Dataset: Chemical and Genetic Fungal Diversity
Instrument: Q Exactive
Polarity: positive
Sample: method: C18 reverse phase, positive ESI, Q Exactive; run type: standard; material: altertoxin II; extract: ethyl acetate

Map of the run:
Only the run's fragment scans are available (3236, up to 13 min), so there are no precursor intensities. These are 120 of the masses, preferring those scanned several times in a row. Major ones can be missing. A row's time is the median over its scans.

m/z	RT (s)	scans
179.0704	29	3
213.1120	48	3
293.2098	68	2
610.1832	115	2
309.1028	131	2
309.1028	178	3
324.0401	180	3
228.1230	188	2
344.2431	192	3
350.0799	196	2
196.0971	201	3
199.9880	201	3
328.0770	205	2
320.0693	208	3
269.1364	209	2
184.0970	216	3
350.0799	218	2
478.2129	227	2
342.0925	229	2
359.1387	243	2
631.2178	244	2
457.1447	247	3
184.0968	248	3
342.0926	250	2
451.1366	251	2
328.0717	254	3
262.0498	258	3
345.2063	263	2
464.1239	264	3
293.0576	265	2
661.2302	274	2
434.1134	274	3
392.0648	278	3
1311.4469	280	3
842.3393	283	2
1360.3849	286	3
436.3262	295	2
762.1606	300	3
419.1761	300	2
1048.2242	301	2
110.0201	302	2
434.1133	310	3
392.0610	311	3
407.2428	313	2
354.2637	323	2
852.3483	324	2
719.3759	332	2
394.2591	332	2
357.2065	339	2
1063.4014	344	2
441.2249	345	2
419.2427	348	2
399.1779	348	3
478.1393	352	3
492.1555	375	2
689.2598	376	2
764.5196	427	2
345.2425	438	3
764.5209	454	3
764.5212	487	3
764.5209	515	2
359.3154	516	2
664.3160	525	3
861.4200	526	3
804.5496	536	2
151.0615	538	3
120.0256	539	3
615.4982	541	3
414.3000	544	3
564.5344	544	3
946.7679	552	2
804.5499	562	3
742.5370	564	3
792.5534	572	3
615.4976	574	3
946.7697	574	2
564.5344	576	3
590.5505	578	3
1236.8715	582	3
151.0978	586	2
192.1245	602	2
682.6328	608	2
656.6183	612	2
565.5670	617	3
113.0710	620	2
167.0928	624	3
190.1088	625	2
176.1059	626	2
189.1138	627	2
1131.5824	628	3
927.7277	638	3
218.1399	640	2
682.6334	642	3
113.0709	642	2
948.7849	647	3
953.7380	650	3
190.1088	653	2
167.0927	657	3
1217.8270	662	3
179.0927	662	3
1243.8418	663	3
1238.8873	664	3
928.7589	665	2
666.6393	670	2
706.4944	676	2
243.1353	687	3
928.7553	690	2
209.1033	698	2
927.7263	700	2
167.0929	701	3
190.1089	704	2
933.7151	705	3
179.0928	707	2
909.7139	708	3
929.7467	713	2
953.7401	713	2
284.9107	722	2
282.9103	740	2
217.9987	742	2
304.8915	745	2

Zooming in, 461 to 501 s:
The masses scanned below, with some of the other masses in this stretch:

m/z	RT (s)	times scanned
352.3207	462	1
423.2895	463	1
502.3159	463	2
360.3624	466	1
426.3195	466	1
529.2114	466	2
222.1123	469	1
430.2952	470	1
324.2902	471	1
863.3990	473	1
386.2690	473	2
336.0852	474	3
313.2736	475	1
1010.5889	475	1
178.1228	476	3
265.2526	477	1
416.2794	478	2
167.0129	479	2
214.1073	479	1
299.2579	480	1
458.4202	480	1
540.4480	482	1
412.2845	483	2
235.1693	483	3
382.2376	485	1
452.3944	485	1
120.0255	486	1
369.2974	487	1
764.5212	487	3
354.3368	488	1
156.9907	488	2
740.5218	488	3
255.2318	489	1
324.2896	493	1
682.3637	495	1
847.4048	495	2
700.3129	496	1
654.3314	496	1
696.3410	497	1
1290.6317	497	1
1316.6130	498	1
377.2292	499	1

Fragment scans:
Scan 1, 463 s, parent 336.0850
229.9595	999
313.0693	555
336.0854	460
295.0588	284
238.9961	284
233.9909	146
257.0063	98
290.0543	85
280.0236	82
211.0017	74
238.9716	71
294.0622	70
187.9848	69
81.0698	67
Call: Small ions: 81.0698 C6H9+.

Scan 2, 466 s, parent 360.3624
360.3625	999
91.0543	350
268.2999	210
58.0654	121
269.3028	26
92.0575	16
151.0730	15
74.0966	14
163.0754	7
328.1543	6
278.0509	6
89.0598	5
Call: [M]+ of C25H46N: Cetalkonium, CCCCCCCCCCCCCCCC[N+](C)(C)Cc1ccccc1, or an isomer much like it. Likely class: Benzene and substituted derivatives.
Peak assignments: 360.3625 C25H46N+ (precursor); 268.2999 C18H38N+ loss of C7H8; 91.0543 C7H7+; 58.0654 C3H8N+

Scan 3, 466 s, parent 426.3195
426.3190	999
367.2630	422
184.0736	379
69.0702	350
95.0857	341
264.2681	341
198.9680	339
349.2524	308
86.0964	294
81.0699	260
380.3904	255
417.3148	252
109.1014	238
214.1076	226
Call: Small ions: 109.1014 C8H13+, 95.0857 C7H11+, 86.0964 C5H12N+, 81.0699 C6H9+, 69.0702 C5H9+.

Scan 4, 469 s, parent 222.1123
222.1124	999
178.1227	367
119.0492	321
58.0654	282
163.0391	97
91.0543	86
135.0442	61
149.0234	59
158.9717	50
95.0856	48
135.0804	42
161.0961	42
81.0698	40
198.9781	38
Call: The ion is C12H16NO3+.
Peak assignments: 222.1124 C12H16NO3+ (precursor); 178.1227 C11H16NO+ loss of CO2; 163.0391 C9H7O3+ loss of C3H9N; 161.0961 C11H13O+ loss of CH3NO2; 149.0234 C8H5O3+ loss of C4H11N; 135.0804 C9H11O+ loss of C3H5NO2; 135.0442 C8H7O2+ loss of C4H9NO; 119.0492 C8H7O+; 95.0856 C7H11+; 91.0543 C7H7+; 81.0698 C6H9+; 58.0654 C3H8N+

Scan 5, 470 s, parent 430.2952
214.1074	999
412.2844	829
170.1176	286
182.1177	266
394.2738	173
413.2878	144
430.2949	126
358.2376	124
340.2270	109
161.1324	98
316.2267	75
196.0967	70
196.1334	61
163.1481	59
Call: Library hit: CCC(C)c1c(O)c(C(=O)C2C3C(C)CC(C)CC3C=CC2C2(C)OC2C)c(O)n1C; C26H39NO4; [M+H]+. Regioisomers cannot be ruled out by MS2.
Peak assignments: 430.2949 C26H40NO4+ (precursor); 412.2844 C26H38NO3+ loss of H2O; 394.2738 C26H36NO2+ loss of 2 H2O; 358.2376 C22H32NO3+ loss of C4H8O; 340.2270 C22H30NO2+ loss of C4H10O2; 316.2267 C20H30NO2+; 214.1074 C10H16NO4+; 196.1334 C11H18NO2+; 196.0967 C10H14NO3+; 182.1177 C10H16NO2+; 170.1176 C9H16NO2+; 163.1481 C12H19+; 161.1324 C12H17+

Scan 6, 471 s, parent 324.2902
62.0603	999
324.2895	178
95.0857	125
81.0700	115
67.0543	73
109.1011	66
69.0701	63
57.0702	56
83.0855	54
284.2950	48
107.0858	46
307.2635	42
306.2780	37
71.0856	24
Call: [M+H]+ of NAE 18:2, C20H37NO2.
Peak assignments: 324.2895 C20H38NO2+ (precursor); 307.2635 C20H35O2+ loss of NH3; 109.1011 C8H13+; 107.0858 C8H11+; 95.0857 C7H11+; 83.0855 C6H11+; 81.0700 C6H9+; 69.0701 C5H9+; 67.0543 C5H7+; 62.0603 C2H8NO+; 57.0702 C4H9+

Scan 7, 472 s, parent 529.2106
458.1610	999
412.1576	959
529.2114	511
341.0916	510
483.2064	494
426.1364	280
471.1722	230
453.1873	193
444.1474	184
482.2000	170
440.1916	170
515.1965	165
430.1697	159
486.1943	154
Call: Precursor loses CH2O2 to 483.2064. Tentative formulas, best first: C26H33N4O6S+, score 0.11.

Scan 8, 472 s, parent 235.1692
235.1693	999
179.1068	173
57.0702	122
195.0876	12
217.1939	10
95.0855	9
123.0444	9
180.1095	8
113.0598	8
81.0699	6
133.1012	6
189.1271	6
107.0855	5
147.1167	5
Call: The ion is C15H23O2+.
Peak assignments: 235.1693 C15H23O2+ (precursor); 179.1068 C11H15O2+ loss of C4H8; 123.0444 C7H7O2+; 113.0598 C6H9O2+; 95.0855 C7H11+; 57.0702 C4H9+

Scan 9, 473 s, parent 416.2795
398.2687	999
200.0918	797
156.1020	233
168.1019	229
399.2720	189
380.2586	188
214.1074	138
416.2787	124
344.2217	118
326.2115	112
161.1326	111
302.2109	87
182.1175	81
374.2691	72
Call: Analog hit: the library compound | CCC(C)c1c(O)c(C(=O)C2C3C(C)CC(C)CC3C=CC2C2(C)OC2C)c(O)n1C | [M+H]+ | delta -14.0157 | -CH2. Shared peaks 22, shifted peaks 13. So [M+H]+ of C25H37NO4. Most simply one CH2 fewer (demethylated form or lower homolog), position undetermined. The link is tentative.
Peak assignments: 416.2787 C25H38NO4+ (precursor); 398.2687 C25H36NO3+ loss of H2O; 380.2586 C25H34NO2+ loss of 2 H2O; 374.2691 C23H36NO3+ loss of C2H2O; 344.2217 C21H30NO3+ loss of C4H8O; 326.2115 C21H28NO2+ loss of C4H10O2; 302.2109 C19H28NO2+; 214.1074 C10H16NO4+; 200.0918 C9H14NO4+; 182.1175 C10H16NO2+; 168.1019 C9H14NO2+; 161.1326 C12H17+; 156.1020 C8H14NO2+

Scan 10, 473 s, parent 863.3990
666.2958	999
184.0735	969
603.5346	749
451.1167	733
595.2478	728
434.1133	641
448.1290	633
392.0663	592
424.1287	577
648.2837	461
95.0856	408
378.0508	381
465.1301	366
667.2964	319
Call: Small ions: 95.0856 C7H11+.

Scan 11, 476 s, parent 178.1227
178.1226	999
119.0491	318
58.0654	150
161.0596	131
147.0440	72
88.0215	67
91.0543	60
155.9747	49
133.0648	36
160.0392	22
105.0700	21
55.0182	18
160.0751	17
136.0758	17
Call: The ion is C11H16NO+.
Structure candidates for C11H16NO [M]+, most likely first: (2-formylphenyl)methyl-trimethylazanium, C[N+](C)(C)Cc1ccccc1C=O: 0.25; trimethyl(phenacyl)azanium, C[N+](C)(C)CC(=O)c1ccccc1: 0.04; (3-formylphenyl)methyl-trimethylazanium, C[N+](C)(C)Cc1cccc(C=O)c1: 0.03; other: 0.68
Peak assignments: 178.1226 C11H16NO+ (precursor); 136.0758 C8H10NO+ loss of C3H6; 133.0648 C9H9O+ loss of C2H7N; 119.0491 C8H7O+ loss of C3H9N; 105.0700 C8H9+ loss of C3H7NO; 91.0543 C7H7+ loss of C4H9NO; 58.0654 C3H8N+; 55.0182 C3H3O+

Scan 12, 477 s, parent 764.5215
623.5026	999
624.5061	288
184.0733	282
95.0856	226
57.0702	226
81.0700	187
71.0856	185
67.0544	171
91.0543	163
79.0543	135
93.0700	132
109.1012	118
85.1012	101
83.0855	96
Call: The ion is C43H75NO8P+. Likely class: Glycerophospholipids.
Peak assignments: 623.5026 C41H67O4+; 184.0733 C5H15NO4P+; 109.1012 C8H13+; 95.0856 C7H11+; 93.0700 C7H9+; 91.0543 C7H7+; 85.1012 C6H13+; 83.0855 C6H11+; 81.0700 C6H9+; 79.0543 C6H7+; 71.0856 C5H11+; 67.0544 C5H7+; 57.0702 C4H9+

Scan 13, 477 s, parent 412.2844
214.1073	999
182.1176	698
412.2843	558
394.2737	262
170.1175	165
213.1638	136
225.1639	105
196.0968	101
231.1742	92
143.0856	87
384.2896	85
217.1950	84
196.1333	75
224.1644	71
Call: The ion is C26H38NO3+. Likely class: Prenol lipids.
Peak assignments: 412.2843 C26H38NO3+ (precursor); 394.2737 C26H36NO2+ loss of H2O; 384.2896 C25H38NO2+ loss of CO; 231.1742 C16H23O+; 225.1639 C17H21+; 224.1644 C13H22NO2+; 217.1950 C16H25+; 213.1638 C16H21+; 196.1333 C11H18NO2+; 196.0968 C10H14NO3+; 182.1176 C10H16NO2+; 170.1175 C9H16NO2+; 143.0856 C11H11+

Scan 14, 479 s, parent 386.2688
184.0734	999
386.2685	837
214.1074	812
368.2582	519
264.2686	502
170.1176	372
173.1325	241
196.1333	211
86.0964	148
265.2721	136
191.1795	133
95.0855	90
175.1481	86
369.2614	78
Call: Precursor loses H2O to 368.2582. Small ions: 173.1325 C13H17+, 170.1176 C9H16NO2+, 95.0855 C7H11+, 86.0964 C5H12N+.

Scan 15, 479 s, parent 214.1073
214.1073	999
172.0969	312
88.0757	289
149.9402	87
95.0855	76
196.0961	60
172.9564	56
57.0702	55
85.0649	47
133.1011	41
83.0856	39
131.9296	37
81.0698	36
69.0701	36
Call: C10H16NO4+; most likely C10H15NO4 as [M+H]+. No structure assigned.
Peak assignments: 214.1073 C10H16NO4+ (precursor); 196.0961 C10H14NO3+ loss of H2O; 172.0969 C8H14NO3+ loss of C2H2O; 95.0855 C7H11+; 88.0757 C4H10NO+; 85.0649 C5H9O+; 83.0856 C6H11+; 81.0698 C6H9+; 69.0701 C5H9+; 57.0702 C4H9+

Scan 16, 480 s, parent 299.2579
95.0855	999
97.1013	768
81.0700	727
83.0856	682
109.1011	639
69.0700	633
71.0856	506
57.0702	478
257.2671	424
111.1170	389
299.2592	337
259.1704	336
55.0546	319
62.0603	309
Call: C18H35O3+; most likely C18H34O3 as [M+H]+. No structure assigned. Likely class: Fatty Acyls.
Structure candidates for C18H34O3 [M+H]+, most likely first: 9-Oxooctadecanoic acid, CCCCCCCCCC(=O)CCCCCCCC(=O)O: 0.46; 10-Oxooctadecanoic acid, CCCCCCCCC(=O)CCCCCCCCC(=O)O: 0.05; FA 18:1+1O, CCCCCCCCC1OC1CCCCCCCC(=O)O: 0.04; other: 0.45
Peak assignments: 299.2592 C18H35O3+ (precursor); 111.1170 C8H15+; 109.1011 C8H13+; 97.1013 C7H13+; 95.0855 C7H11+; 83.0856 C6H11+; 81.0700 C6H9+; 71.0856 C5H11+; 69.0700 C5H9+; 57.0702 C4H9+; 55.0546 C4H7+

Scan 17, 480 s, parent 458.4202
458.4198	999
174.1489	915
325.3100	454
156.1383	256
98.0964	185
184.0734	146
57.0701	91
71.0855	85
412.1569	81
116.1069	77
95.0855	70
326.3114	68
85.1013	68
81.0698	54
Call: The ion is C27H56NO4+. Likely class: Fatty Acyls.
Peak assignments: 458.4198 C27H56NO4+ (precursor); 325.3100 C21H41O2+; 174.1489 C9H20NO2+; 156.1383 C9H18NO+; 116.1069 C6H14NO+; 98.0964 C6H12N+; 95.0855 C7H11+; 85.1013 C6H13+; 81.0698 C6H9+; 71.0855 C5H11+; 57.0701 C4H9+

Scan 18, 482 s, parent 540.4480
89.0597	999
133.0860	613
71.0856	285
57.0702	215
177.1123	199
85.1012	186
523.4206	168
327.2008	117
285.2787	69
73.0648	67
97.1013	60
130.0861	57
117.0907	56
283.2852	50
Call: [M+NH4]+ of C28H58O8; a weak lead is CCCCCCCCCCCCCCOCCOCCOCCOCCOCCOCCOCCO or something close to it. Likely class: Organooxygen compounds.
Peak assignments: 523.4206 C28H59O8+ loss of NH3; 327.2008 C14H31O8+; 285.2787 C18H37O2+; 117.0907 C6H13O2+; 97.1013 C7H13+; 85.1012 C6H13+; 73.0648 C4H9O+; 71.0856 C5H11+; 57.0702 C4H9+

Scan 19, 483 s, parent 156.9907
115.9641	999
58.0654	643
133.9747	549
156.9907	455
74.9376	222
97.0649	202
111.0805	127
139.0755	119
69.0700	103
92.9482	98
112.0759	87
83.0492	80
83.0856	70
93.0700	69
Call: Unassigned.

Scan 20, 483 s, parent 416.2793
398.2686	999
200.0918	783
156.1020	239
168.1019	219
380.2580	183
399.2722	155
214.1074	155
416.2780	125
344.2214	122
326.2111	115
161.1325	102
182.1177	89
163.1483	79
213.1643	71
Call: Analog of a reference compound (CCC(C)c1c(O)c(C(=O)C2C3C(C)CC(C)CC3C=CC2C2(C)OC2C)c(O)n1C); mass difference -14.0157, -CH2. (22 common, 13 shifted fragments) Ion C25H38NO4+, neutral C25H37NO4. Reads as one CH2 fewer (demethylated form or lower homolog). Treat the relationship as a lead only.
Peak assignments: 416.2780 C25H38NO4+ (precursor); 398.2686 C25H36NO3+ loss of H2O; 380.2580 C25H34NO2+ loss of 2 H2O; 344.2214 C21H30NO3+ loss of C4H8O; 326.2111 C21H28NO2+ loss of C4H10O2; 214.1074 C10H16NO4+; 213.1643 C16H21+; 200.0918 C9H14NO4+; 182.1177 C10H16NO2+; 168.1019 C9H14NO2+; 163.1483 C12H19+; 161.1325 C12H17+; 156.1020 C8H14NO2+

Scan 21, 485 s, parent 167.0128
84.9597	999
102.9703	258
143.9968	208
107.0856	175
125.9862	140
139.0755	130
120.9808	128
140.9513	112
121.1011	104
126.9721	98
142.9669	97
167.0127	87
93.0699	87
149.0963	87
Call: Likely calcium adduct ion: CaC5H7N2O2+.

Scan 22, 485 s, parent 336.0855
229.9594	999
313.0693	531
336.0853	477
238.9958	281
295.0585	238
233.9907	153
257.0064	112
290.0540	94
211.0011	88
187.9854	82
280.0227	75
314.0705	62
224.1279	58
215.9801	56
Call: No confident match or formula.

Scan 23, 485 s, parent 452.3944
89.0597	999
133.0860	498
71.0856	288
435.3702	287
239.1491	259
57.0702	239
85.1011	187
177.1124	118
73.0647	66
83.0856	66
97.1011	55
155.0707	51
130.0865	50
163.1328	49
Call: [M+NH4]+ of C24H50O6; a weak lead is CCCCCCCCCCCCCCOCCOCCOCCOCCOCCO or something close to it. Likely class: Organooxygen compounds.
Peak assignments: 239.1491 C10H23O6+; 163.1328 C8H19O3+; 155.0707 C8H11O3+; 97.1011 C7H13+; 85.1011 C6H13+; 83.0856 C6H11+; 73.0647 C4H9O+; 71.0856 C5H11+; 57.0702 C4H9+

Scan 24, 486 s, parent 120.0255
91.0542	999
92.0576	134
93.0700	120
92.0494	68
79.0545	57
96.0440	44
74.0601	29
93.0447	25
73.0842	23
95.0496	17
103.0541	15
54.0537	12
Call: Unknown.

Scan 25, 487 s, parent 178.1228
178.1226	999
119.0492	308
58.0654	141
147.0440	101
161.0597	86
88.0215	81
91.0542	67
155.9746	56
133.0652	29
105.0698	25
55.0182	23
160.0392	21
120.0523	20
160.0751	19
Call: The ion is C11H16NO+.
Structure candidates for C11H16NO [M]+, most likely first: trimethyl(phenacyl)azanium, C[N+](C)(C)CC(=O)c1ccccc1: 0.19; (2-formylphenyl)methyl-trimethylazanium, C[N+](C)(C)Cc1ccccc1C=O: 0.06; other: 0.75
Peak assignments: 178.1226 C11H16NO+ (precursor); 133.0652 C9H9O+ loss of C2H7N; 119.0492 C8H7O+ loss of C3H9N; 105.0698 C8H9+ loss of C3H7NO; 91.0542 C7H7+ loss of C4H9NO; 58.0654 C3H8N+; 55.0182 C3H3O+

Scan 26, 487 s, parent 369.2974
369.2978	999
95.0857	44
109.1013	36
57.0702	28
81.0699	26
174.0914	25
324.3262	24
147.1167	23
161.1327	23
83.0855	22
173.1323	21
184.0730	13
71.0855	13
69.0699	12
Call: Ion formula probably C20H42NaO4+. Another ion of the same compound would help confirm this.
Peak assignments: 369.2978 C20H42NaO4+ (precursor); 161.1327 C12H17+; 147.1167 C11H15+; 109.1013 C8H13+; 95.0857 C7H11+; 83.0855 C6H11+; 81.0699 C6H9+; 71.0855 C5H11+; 69.0699 C5H9+; 57.0702 C4H9+

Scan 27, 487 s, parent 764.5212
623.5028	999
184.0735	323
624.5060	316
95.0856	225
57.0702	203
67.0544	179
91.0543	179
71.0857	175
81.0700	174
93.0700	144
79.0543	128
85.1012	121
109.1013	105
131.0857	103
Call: The ion is C43H75NO8P+. Likely class: Glycerophospholipids.
Peak assignments: 623.5028 C41H67O4+; 184.0735 C5H15NO4P+; 131.0857 C10H11+; 109.1013 C8H13+; 95.0856 C7H11+; 93.0700 C7H9+; 91.0543 C7H7+; 85.1012 C6H13+; 81.0700 C6H9+; 79.0543 C6H7+; 71.0857 C5H11+; 67.0544 C5H7+; 57.0702 C4H9+

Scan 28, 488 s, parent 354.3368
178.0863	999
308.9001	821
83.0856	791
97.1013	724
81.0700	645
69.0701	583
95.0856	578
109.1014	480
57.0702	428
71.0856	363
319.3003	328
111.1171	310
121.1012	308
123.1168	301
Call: The ion is C22H44NO2+.
Peak assignments: 319.3003 C22H39O+ loss of H2O + NH3; 123.1168 C9H15+; 121.1012 C9H13+; 111.1171 C8H15+; 109.1014 C8H13+; 97.1013 C7H13+; 95.0856 C7H11+; 83.0856 C6H11+; 81.0700 C6H9+; 71.0856 C5H11+; 69.0701 C5H9+; 57.0702 C4H9+

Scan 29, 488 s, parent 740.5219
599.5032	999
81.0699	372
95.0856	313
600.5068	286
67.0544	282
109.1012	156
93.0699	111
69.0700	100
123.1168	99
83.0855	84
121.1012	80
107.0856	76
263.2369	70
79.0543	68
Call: phosphatidylethanolamine; PE 36:4; C41H74NO8P; [M+H]+.
Peak assignments: 599.5032 C39H67O4+; 263.2369 C18H31O+; 123.1168 C9H15+; 121.1012 C9H13+; 109.1012 C8H13+; 107.0856 C8H11+; 95.0856 C7H11+; 93.0699 C7H9+; 83.0855 C6H11+; 81.0699 C6H9+; 79.0543 C6H7+; 69.0700 C5H9+; 67.0544 C5H7+

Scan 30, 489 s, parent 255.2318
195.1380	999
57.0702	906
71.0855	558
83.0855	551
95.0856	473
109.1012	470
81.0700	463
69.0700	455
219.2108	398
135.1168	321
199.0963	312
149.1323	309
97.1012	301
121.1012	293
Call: The ion is C16H31O2+. Likely class: Fatty Acyls.
Peak assignments: 219.2108 C16H27+ loss of 2 H2O; 135.1168 C10H15+; 121.1012 C9H13+; 109.1012 C8H13+; 97.1012 C7H13+; 95.0856 C7H11+; 83.0855 C6H11+; 81.0700 C6H9+; 71.0855 C5H11+; 69.0700 C5H9+; 57.0702 C4H9+

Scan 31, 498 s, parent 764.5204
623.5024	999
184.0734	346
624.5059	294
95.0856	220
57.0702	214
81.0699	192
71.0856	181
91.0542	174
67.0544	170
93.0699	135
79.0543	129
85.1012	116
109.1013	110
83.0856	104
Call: The ion is C43H75NO8P+. Likely class: Glycerophospholipids.
Peak assignments: 623.5024 C41H67O4+; 184.0734 C5H15NO4P+; 109.1013 C8H13+; 95.0856 C7H11+; 93.0699 C7H9+; 91.0542 C7H7+; 85.1012 C6H13+; 83.0856 C6H11+; 81.0699 C6H9+; 79.0543 C6H7+; 71.0856 C5H11+; 67.0544 C5H7+; 57.0702 C4H9+

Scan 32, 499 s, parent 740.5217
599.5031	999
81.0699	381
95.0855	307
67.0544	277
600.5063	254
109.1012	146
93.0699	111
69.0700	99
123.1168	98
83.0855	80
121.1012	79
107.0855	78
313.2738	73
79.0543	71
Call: Lipid: PE 36:4 (C41H74NO8P, [M+H]+).
Peak assignments: 599.5031 C39H67O4+; 313.2738 C19H37O3+; 123.1168 C9H15+; 121.1012 C9H13+; 109.1012 C8H13+; 107.0855 C8H11+; 95.0855 C7H11+; 93.0699 C7H9+; 83.0855 C6H11+; 81.0699 C6H9+; 79.0543 C6H7+; 69.0700 C5H9+; 67.0544 C5H7+

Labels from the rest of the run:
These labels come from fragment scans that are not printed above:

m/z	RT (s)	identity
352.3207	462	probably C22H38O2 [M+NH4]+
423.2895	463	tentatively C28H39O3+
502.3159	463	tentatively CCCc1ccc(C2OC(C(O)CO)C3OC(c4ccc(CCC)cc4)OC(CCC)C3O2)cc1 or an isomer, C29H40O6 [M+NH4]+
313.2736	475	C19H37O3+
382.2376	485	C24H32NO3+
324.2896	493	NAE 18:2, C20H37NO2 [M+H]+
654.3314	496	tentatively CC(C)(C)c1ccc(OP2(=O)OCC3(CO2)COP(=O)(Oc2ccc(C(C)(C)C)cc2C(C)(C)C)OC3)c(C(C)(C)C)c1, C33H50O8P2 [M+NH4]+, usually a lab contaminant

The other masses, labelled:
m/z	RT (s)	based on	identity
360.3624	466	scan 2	Cetalkonium or an isomer, C25H46N [M]+, usually a lab contaminant
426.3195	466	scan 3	unassigned
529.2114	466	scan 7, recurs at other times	unassigned (perhaps background, or a peak's tail)
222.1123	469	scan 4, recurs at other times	C12H16NO3+ (perhaps background, or a peak's tail)
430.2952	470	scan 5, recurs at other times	putatively CCC(C)c1c(O)c(C(=O)C2C3C(C)CC(C)CC3C=CC2C2(C)OC2C)c(O)n1C, C26H39NO4 [M+H]+ (perhaps background, or a peak's tail)
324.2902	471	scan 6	NAE 18:2, C20H37NO2 [M+H]+
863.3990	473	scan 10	unassigned
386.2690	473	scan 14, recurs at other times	unassigned (perhaps background, or a peak's tail)
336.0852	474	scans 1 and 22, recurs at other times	unassigned (perhaps background, or a peak's tail)
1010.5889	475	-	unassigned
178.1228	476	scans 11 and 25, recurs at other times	C11H16NO+ (perhaps background, or a peak's tail)
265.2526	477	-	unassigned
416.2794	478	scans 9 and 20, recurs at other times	probably C25H37NO4 [M+H]+ (perhaps background, or a peak's tail)
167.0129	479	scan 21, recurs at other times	probably a calcium adduct ion (perhaps background, or a peak's tail)
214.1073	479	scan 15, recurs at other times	probably C10H15NO4 [M+H]+ (perhaps background, or a peak's tail)
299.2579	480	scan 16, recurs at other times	probably C18H34O3 [M+H]+ (perhaps background, or a peak's tail)
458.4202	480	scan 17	C27H56NO4+
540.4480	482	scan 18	tentatively CCCCCCCCCCCCCCOCCOCCOCCOCCOCCOCCOCCO or an isomer, C28H58O8 [M+NH4]+, usually a lab contaminant
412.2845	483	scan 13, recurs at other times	C26H38NO3+ (perhaps background, or a peak's tail)
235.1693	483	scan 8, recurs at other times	C15H23O2+ (perhaps background, or a peak's tail)
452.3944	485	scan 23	tentatively CCCCCCCCCCCCCCOCCOCCOCCOCCOCCO or an isomer, C24H50O6 [M+NH4]+, usually a lab contaminant
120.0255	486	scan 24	unassigned
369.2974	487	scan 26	tentatively C20H42NaO4+
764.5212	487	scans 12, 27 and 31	C43H75NO8P+
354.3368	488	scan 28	C22H44NO2+
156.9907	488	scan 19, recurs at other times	unassigned (perhaps background, or a peak's tail)
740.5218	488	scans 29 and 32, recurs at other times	PE 36:4, C41H74NO8P [M+H]+ (perhaps background, or a peak's tail)
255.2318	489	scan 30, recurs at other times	C16H31O2+ (perhaps background, or a peak's tail)
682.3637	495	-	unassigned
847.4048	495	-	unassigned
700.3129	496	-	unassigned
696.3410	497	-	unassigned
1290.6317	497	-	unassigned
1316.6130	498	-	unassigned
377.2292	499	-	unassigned